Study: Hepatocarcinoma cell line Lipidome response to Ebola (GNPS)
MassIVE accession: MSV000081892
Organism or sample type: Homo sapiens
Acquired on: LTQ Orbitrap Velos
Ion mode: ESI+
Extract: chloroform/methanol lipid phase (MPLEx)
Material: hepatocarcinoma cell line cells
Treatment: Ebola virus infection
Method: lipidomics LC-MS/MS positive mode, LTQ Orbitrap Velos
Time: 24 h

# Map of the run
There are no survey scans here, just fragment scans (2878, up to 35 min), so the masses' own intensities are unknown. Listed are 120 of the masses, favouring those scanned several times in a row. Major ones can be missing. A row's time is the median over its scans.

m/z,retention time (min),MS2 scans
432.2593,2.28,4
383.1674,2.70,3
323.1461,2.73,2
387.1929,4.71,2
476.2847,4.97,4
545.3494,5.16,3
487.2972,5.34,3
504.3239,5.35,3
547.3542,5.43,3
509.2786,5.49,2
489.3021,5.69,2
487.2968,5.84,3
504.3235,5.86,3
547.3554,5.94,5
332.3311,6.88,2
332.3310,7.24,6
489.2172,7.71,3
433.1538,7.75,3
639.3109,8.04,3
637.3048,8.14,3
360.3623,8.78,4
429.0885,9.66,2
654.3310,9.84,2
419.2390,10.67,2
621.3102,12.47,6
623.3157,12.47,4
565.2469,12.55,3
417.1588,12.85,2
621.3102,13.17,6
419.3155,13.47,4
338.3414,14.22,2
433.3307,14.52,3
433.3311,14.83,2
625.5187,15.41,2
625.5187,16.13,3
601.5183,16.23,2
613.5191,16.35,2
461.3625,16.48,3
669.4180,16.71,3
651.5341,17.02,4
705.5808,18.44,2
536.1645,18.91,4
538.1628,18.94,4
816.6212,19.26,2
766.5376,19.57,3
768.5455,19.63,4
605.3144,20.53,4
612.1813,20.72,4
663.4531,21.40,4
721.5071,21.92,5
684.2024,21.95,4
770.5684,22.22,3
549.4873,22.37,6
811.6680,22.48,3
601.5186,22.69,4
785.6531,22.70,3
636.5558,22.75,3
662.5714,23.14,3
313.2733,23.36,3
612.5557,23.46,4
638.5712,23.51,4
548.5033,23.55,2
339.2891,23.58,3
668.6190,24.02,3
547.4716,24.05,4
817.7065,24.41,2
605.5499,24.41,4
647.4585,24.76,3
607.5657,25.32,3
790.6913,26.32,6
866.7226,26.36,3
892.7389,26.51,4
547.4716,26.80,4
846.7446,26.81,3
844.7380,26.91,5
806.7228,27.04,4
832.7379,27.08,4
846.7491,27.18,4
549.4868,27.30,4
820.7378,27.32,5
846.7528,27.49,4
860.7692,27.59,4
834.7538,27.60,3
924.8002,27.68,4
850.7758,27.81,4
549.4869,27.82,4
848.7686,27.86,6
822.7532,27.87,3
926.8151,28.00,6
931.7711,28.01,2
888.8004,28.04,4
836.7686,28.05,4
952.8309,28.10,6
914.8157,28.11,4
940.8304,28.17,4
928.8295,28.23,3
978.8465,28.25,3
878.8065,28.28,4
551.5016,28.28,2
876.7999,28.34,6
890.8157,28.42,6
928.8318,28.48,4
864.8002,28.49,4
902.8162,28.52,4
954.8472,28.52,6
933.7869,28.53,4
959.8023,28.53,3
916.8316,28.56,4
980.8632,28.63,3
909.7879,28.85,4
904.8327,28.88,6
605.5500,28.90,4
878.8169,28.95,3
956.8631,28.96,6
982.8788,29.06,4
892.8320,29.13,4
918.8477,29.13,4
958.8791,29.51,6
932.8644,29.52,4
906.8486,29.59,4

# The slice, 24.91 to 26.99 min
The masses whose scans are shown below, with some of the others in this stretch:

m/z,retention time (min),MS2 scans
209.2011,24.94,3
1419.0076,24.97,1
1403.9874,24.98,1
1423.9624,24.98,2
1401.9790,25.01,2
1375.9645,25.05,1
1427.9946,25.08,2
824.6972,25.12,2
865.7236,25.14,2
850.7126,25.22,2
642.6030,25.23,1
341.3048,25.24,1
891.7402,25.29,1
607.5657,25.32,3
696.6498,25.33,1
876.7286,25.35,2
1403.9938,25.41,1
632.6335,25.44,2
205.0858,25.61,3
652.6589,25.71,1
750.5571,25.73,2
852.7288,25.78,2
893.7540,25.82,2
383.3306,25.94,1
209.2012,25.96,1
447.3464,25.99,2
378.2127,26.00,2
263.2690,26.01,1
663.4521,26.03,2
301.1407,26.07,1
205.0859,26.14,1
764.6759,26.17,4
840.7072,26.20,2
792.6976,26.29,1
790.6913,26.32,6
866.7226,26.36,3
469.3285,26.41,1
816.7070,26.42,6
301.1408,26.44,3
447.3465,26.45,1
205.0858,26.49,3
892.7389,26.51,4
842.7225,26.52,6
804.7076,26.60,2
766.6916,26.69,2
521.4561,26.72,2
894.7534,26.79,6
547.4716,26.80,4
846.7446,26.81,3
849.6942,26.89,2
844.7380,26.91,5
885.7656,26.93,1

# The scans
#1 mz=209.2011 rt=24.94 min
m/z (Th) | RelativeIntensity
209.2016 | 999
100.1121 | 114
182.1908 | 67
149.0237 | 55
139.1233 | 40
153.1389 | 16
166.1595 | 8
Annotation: C13H25N2+; most likely C13H24N2 as [M+H]+. No structure assigned. Estimated probability 0.81.
Peaks:
  100.1121: C6H14N+
  139.1233: C8H15N2+ (C5H10 lost)
  153.1389: C9H17N2+ (C4H8 lost)
  166.1595: C11H20N+ (C2H5N lost)
  182.1908: C12H24N+ (HCN lost)
  209.2016: C13H25N2+ (precursor)

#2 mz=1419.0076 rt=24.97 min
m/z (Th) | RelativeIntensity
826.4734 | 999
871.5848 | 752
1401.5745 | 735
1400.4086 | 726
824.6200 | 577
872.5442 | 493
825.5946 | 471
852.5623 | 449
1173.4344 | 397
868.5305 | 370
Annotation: Tentative composition C77H146NO17P2+. This ion alone may not settle the call. Much of the strong signal is not assigned to this ion.

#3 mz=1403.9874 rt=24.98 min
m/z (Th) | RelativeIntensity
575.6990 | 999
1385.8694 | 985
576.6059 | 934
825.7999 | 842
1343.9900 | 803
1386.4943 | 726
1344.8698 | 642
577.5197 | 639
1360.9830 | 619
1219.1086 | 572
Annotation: Tentative composition C77H145O17P2+. This ion alone may not settle the call. Much of the strong signal is not assigned to this ion.

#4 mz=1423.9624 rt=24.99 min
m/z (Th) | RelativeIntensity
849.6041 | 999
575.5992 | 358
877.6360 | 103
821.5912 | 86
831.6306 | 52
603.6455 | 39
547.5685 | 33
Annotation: Tentative composition C77H142NaO17P2+. This scan alone may not settle the call. Much of the strong signal is not assigned to this ion.

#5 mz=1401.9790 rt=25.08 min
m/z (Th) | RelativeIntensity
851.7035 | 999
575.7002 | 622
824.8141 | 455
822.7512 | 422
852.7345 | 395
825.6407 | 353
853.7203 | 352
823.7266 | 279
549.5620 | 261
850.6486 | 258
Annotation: Tentative composition C77H143O17P2+. This ion alone may not settle the call. Much of the strong signal is not assigned to this ion.

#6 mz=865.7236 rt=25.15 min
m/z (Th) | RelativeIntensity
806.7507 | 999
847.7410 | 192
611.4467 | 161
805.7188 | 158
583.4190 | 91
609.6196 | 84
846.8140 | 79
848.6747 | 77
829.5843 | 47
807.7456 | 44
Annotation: Tentative composition C51H97N2O8+. This ion alone may not settle the call.

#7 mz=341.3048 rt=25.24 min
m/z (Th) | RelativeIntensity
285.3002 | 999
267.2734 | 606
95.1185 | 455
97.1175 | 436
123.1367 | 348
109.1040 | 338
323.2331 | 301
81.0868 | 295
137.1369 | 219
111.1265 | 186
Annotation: Composition C21H41O3+; not identified further. This scan alone may not settle the call. Much of the strong signal is not assigned to this ion.

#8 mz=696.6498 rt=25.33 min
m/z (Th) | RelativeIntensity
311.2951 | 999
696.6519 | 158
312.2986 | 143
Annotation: Tentative composition C43H86NO5+. Estimated probability 0.61.
Structure candidates for C43H86NO5 [M]+, most likely first:
  2-hydroxyethyl-methyl-bis(2-octadecanoyloxyethyl)azanium, CCCCCCCCCCCCCCCCCC(=O)OCC[N+](C)(CCO)CCOC(=O)CCCCCCCCCCCCCCCCC, p=48%
  not listed, p=52%
Peaks:
  311.2951: C20H39O2+
  696.6519: C43H86NO5+ (precursor)

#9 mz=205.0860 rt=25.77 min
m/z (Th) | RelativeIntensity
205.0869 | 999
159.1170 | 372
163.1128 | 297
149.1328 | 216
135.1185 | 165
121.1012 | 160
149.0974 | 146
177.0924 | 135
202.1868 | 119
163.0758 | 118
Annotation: Tentative composition C12H13O3+. This scan alone may not settle the call.

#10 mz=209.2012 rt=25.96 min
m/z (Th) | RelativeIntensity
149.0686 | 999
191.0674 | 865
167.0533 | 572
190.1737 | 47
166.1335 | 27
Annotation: Composition C13H25N2+; not identified further. This scan alone may not settle the call. Much of the strong signal is not assigned to this ion.

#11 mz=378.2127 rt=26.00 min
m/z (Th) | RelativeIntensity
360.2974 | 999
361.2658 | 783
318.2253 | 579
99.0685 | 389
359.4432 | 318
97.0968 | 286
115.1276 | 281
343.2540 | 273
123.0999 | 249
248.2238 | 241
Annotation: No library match. No formula scored well.

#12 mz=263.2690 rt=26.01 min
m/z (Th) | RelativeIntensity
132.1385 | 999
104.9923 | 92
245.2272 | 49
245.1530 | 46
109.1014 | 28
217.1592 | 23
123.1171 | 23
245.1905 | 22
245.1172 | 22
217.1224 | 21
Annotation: Tentative composition C14H35N2O2+. Estimated probability 0.74.
Peaks:
  132.1385: C7H18NO+

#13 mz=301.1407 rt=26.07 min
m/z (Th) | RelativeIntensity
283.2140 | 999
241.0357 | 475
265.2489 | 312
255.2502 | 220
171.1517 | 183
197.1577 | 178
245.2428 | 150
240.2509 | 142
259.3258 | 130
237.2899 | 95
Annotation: Composition C16H22NaO4+; not identified further. This ion alone may not settle the call. Much of the strong signal is not assigned to this ion.

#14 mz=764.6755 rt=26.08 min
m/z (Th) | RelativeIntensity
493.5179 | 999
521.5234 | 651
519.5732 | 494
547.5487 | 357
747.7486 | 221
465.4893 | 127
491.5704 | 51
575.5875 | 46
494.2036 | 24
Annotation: Tentative composition C47H90NO6+.

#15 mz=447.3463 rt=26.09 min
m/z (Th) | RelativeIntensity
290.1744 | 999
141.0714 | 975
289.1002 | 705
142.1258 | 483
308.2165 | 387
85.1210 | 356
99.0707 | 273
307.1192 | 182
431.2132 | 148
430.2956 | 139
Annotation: Tentative composition C28H47O4+. Much of the strong signal is not assigned to this ion.

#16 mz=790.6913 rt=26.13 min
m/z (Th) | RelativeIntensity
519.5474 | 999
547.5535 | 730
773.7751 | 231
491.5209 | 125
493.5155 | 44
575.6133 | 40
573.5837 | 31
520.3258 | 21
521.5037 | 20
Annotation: Tentative composition C49H92NO6+. This scan alone may not settle the call.

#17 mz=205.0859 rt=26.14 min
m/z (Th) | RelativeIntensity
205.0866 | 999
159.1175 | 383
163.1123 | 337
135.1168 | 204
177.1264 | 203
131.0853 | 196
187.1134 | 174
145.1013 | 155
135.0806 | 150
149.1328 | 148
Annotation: Tentative composition C12H13O3+. This scan alone may not settle the call.

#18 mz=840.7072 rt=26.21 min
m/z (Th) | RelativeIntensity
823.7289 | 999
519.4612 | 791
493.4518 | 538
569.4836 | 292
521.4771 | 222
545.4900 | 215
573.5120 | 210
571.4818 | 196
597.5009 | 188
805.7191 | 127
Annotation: Tentative composition C53H94NO6+.

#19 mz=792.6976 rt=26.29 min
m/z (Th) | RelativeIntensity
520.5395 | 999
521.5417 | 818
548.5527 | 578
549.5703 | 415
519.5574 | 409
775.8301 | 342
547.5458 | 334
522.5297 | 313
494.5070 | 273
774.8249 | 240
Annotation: Tentative composition C49H92NO6+. What was isolated is the M+2 isotope of that ion.

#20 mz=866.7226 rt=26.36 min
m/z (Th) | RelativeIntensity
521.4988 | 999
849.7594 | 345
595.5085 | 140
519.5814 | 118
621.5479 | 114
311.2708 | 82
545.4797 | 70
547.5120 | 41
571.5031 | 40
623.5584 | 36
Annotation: Tentative composition C55H96NO6+.

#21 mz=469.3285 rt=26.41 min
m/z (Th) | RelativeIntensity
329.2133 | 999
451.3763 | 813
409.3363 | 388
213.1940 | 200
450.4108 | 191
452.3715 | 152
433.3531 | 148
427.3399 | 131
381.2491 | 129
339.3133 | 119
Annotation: Tentative composition C28H46NaO4+. This ion alone may not settle the call.

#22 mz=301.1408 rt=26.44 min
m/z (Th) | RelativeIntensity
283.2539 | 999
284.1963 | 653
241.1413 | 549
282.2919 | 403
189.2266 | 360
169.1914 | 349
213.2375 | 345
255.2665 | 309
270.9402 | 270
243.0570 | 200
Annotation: Tentative composition C16H22NaO4+. This scan alone may not settle the call. Much of the strong signal is not assigned to this ion.

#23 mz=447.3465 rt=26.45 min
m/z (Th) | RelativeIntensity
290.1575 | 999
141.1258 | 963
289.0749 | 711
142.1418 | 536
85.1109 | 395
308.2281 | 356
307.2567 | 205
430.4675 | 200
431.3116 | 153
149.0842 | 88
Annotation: Tentative composition C28H47O4+. This scan alone may not settle the call. Much of the strong signal is not assigned to this ion.

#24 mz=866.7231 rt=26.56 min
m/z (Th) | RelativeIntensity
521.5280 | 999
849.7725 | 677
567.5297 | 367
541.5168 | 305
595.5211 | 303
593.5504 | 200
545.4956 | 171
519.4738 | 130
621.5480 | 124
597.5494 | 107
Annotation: Tentative composition C55H96NO6+.

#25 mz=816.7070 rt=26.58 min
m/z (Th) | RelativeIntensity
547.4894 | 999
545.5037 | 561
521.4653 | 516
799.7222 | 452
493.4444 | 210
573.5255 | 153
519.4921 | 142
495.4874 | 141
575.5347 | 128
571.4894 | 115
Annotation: Composition C51H94NO6+; not identified further.

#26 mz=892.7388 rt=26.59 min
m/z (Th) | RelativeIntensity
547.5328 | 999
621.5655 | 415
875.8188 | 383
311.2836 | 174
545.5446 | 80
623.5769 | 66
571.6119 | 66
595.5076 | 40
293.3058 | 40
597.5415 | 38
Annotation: Composition C57H98NO6+; not identified further. Estimated probability 0.98. Likely class: Glycerolipids. This scan alone may not settle the call.
Peaks:
  595.5076: C40H67O3+
  623.5769: C43H75O2+

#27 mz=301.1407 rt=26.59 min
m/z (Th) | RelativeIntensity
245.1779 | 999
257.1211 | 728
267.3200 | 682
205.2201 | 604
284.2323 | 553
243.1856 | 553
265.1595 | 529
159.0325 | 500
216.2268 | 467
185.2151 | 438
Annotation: Composition C16H22NaO4+; not identified further. This ion alone may not settle the call. Much of the strong signal is not assigned to this ion.

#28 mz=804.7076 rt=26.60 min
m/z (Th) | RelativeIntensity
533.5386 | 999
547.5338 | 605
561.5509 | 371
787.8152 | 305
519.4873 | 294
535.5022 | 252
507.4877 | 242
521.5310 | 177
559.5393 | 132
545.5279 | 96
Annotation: Tentative composition C50H94NO6+.

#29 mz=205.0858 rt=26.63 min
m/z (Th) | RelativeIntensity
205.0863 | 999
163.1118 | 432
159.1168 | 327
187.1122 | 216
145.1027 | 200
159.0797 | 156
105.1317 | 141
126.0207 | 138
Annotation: Tentative composition C12H13O3+. The call may need more than this one scan.

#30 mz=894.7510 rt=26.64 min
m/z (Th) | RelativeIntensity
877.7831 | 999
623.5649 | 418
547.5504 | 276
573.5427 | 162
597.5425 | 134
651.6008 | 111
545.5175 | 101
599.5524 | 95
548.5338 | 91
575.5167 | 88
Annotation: Tentative composition C57H100NO6+. This scan alone may not settle the call.

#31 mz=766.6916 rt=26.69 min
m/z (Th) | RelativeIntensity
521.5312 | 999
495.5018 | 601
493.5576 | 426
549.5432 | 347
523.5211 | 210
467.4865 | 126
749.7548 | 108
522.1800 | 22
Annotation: Tentative composition C47H92NO6+. This scan alone may not settle the call. Estimated probability 0.79.
Peaks:
  521.5312: C35H69O2+

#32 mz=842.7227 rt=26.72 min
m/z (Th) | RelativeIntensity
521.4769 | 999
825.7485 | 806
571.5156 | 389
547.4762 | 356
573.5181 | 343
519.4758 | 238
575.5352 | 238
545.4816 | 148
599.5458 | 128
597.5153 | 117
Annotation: Tentative composition C53H96NO6+.

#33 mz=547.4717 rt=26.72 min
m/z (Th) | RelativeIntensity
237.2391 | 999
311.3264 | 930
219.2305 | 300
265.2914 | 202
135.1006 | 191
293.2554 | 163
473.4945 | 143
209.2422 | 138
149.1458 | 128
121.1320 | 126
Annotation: Composition C35H63O4+; not identified further. This scan alone may not settle the call. Much of the strong signal is not assigned to this ion.

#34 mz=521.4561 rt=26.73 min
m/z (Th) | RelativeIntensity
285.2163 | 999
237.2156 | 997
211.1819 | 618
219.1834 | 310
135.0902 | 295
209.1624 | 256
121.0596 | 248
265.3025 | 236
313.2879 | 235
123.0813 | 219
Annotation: Tentative composition C33H61O4+. This scan alone may not settle the call. Much of the strong signal is not assigned to this ion.

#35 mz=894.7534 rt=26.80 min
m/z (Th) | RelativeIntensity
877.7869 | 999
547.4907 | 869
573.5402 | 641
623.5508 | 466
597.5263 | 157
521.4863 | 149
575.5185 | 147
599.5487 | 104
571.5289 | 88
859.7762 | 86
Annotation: Tentative composition C57H100NO6+.

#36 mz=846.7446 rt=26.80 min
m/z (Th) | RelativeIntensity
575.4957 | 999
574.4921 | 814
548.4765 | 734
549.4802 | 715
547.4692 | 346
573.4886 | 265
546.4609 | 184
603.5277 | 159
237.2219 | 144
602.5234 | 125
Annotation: Tentative composition C53H98NO6+. What was isolated is the M+2 isotope of that ion.

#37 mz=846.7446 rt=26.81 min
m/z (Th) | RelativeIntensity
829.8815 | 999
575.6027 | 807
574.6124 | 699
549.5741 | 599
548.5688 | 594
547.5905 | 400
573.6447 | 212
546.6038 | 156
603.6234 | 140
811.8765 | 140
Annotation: Tentative composition C53H98NO6+. What was isolated is the M+2 isotope of that ion.

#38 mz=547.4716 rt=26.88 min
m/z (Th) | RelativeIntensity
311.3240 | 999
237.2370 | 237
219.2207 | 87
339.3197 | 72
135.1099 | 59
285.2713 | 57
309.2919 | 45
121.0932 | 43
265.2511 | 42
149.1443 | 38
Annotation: Composition C35H63O4+; not identified further. This scan alone may not settle the call. Much of the strong signal is not assigned to this ion.

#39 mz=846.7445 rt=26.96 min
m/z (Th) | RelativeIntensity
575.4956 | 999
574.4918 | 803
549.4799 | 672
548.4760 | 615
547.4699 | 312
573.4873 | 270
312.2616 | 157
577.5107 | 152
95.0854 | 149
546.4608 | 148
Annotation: Tentative composition C53H98NO6+. What was isolated is the M+2 isotope of that ion.

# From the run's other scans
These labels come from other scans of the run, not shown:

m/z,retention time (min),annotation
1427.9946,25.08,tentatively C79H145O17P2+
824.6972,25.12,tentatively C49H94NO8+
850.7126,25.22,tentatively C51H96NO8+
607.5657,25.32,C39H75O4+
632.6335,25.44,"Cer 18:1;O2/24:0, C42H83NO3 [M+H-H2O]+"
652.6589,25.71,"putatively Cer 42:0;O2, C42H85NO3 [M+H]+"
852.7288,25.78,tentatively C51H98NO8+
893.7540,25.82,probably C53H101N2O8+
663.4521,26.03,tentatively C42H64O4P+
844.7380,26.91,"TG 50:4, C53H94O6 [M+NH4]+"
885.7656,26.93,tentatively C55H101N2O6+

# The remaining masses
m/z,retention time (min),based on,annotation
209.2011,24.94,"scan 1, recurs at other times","probably C13H24N2 [M+H]+ (perhaps background, or a peak's tail)"
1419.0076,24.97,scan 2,tentatively C77H146NO17P2+ (the spectrum may be mixed)
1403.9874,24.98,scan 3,tentatively C77H145O17P2+ (the spectrum may be mixed)
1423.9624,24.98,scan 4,tentatively C77H142NaO17P2+ (the spectrum may be mixed)
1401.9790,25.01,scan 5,tentatively C77H143O17P2+ (the spectrum may be mixed)
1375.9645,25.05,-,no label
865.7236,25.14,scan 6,tentatively C51H97N2O8+
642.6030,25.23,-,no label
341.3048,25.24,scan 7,probably C21H41O3+ (the spectrum may be mixed)
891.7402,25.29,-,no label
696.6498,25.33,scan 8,tentatively C43H86NO5+
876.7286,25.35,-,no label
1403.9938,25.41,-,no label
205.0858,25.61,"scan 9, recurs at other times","tentatively C12H13O3+ (perhaps background, or a peak's tail)"
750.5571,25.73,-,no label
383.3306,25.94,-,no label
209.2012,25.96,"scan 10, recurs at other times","probably C13H25N2+ (the spectrum may be mixed) (perhaps background, or a peak's tail)"
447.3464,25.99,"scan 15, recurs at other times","tentatively C28H47O4+ (the spectrum may be mixed) (perhaps background, or a peak's tail)"
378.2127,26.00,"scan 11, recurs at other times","no label (perhaps background, or a peak's tail)"
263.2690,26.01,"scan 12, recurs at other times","tentatively C14H35N2O2+ (perhaps background, or a peak's tail)"
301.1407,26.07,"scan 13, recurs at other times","probably C16H22NaO4+ (the spectrum may be mixed) (perhaps background, or a peak's tail)"
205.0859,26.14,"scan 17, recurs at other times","tentatively C12H13O3+ (perhaps background, or a peak's tail)"
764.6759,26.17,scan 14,tentatively C47H90NO6+
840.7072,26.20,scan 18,tentatively C53H94NO6+
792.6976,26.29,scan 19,perhaps an isotope peak of C49H92NO6+
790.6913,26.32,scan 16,tentatively C49H92NO6+
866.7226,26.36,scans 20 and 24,tentatively C55H96NO6+
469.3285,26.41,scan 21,tentatively C28H46NaO4+
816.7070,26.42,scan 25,probably C51H94NO6+
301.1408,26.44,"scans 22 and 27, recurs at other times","tentatively C16H22NaO4+ (the spectrum may be mixed) (perhaps background, or a peak's tail)"
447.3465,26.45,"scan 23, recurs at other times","tentatively C28H47O4+ (the spectrum may be mixed) (perhaps background, or a peak's tail)"
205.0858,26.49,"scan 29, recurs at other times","tentatively C12H13O3+ (perhaps background, or a peak's tail)"
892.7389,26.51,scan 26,probably C57H98NO6+
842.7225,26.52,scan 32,tentatively C53H96NO6+
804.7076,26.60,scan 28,tentatively C50H94NO6+
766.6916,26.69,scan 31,tentatively C47H92NO6+
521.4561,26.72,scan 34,tentatively C33H61O4+ (the spectrum may be mixed)
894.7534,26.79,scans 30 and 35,tentatively C57H100NO6+
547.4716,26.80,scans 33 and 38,probably C35H63O4+ (the spectrum may be mixed)
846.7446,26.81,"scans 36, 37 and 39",perhaps an isotope peak of C53H98NO6+
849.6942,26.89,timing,probably [M+Na]+ of the molecule that gives 844.7380 (TG 50:4)

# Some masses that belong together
- At 26.91 min, 2 masses probably come from one molecule, TG 50:4 (C53H94O6): 844.7380 [M+NH4]+ and 849.6942 [M+Na]+.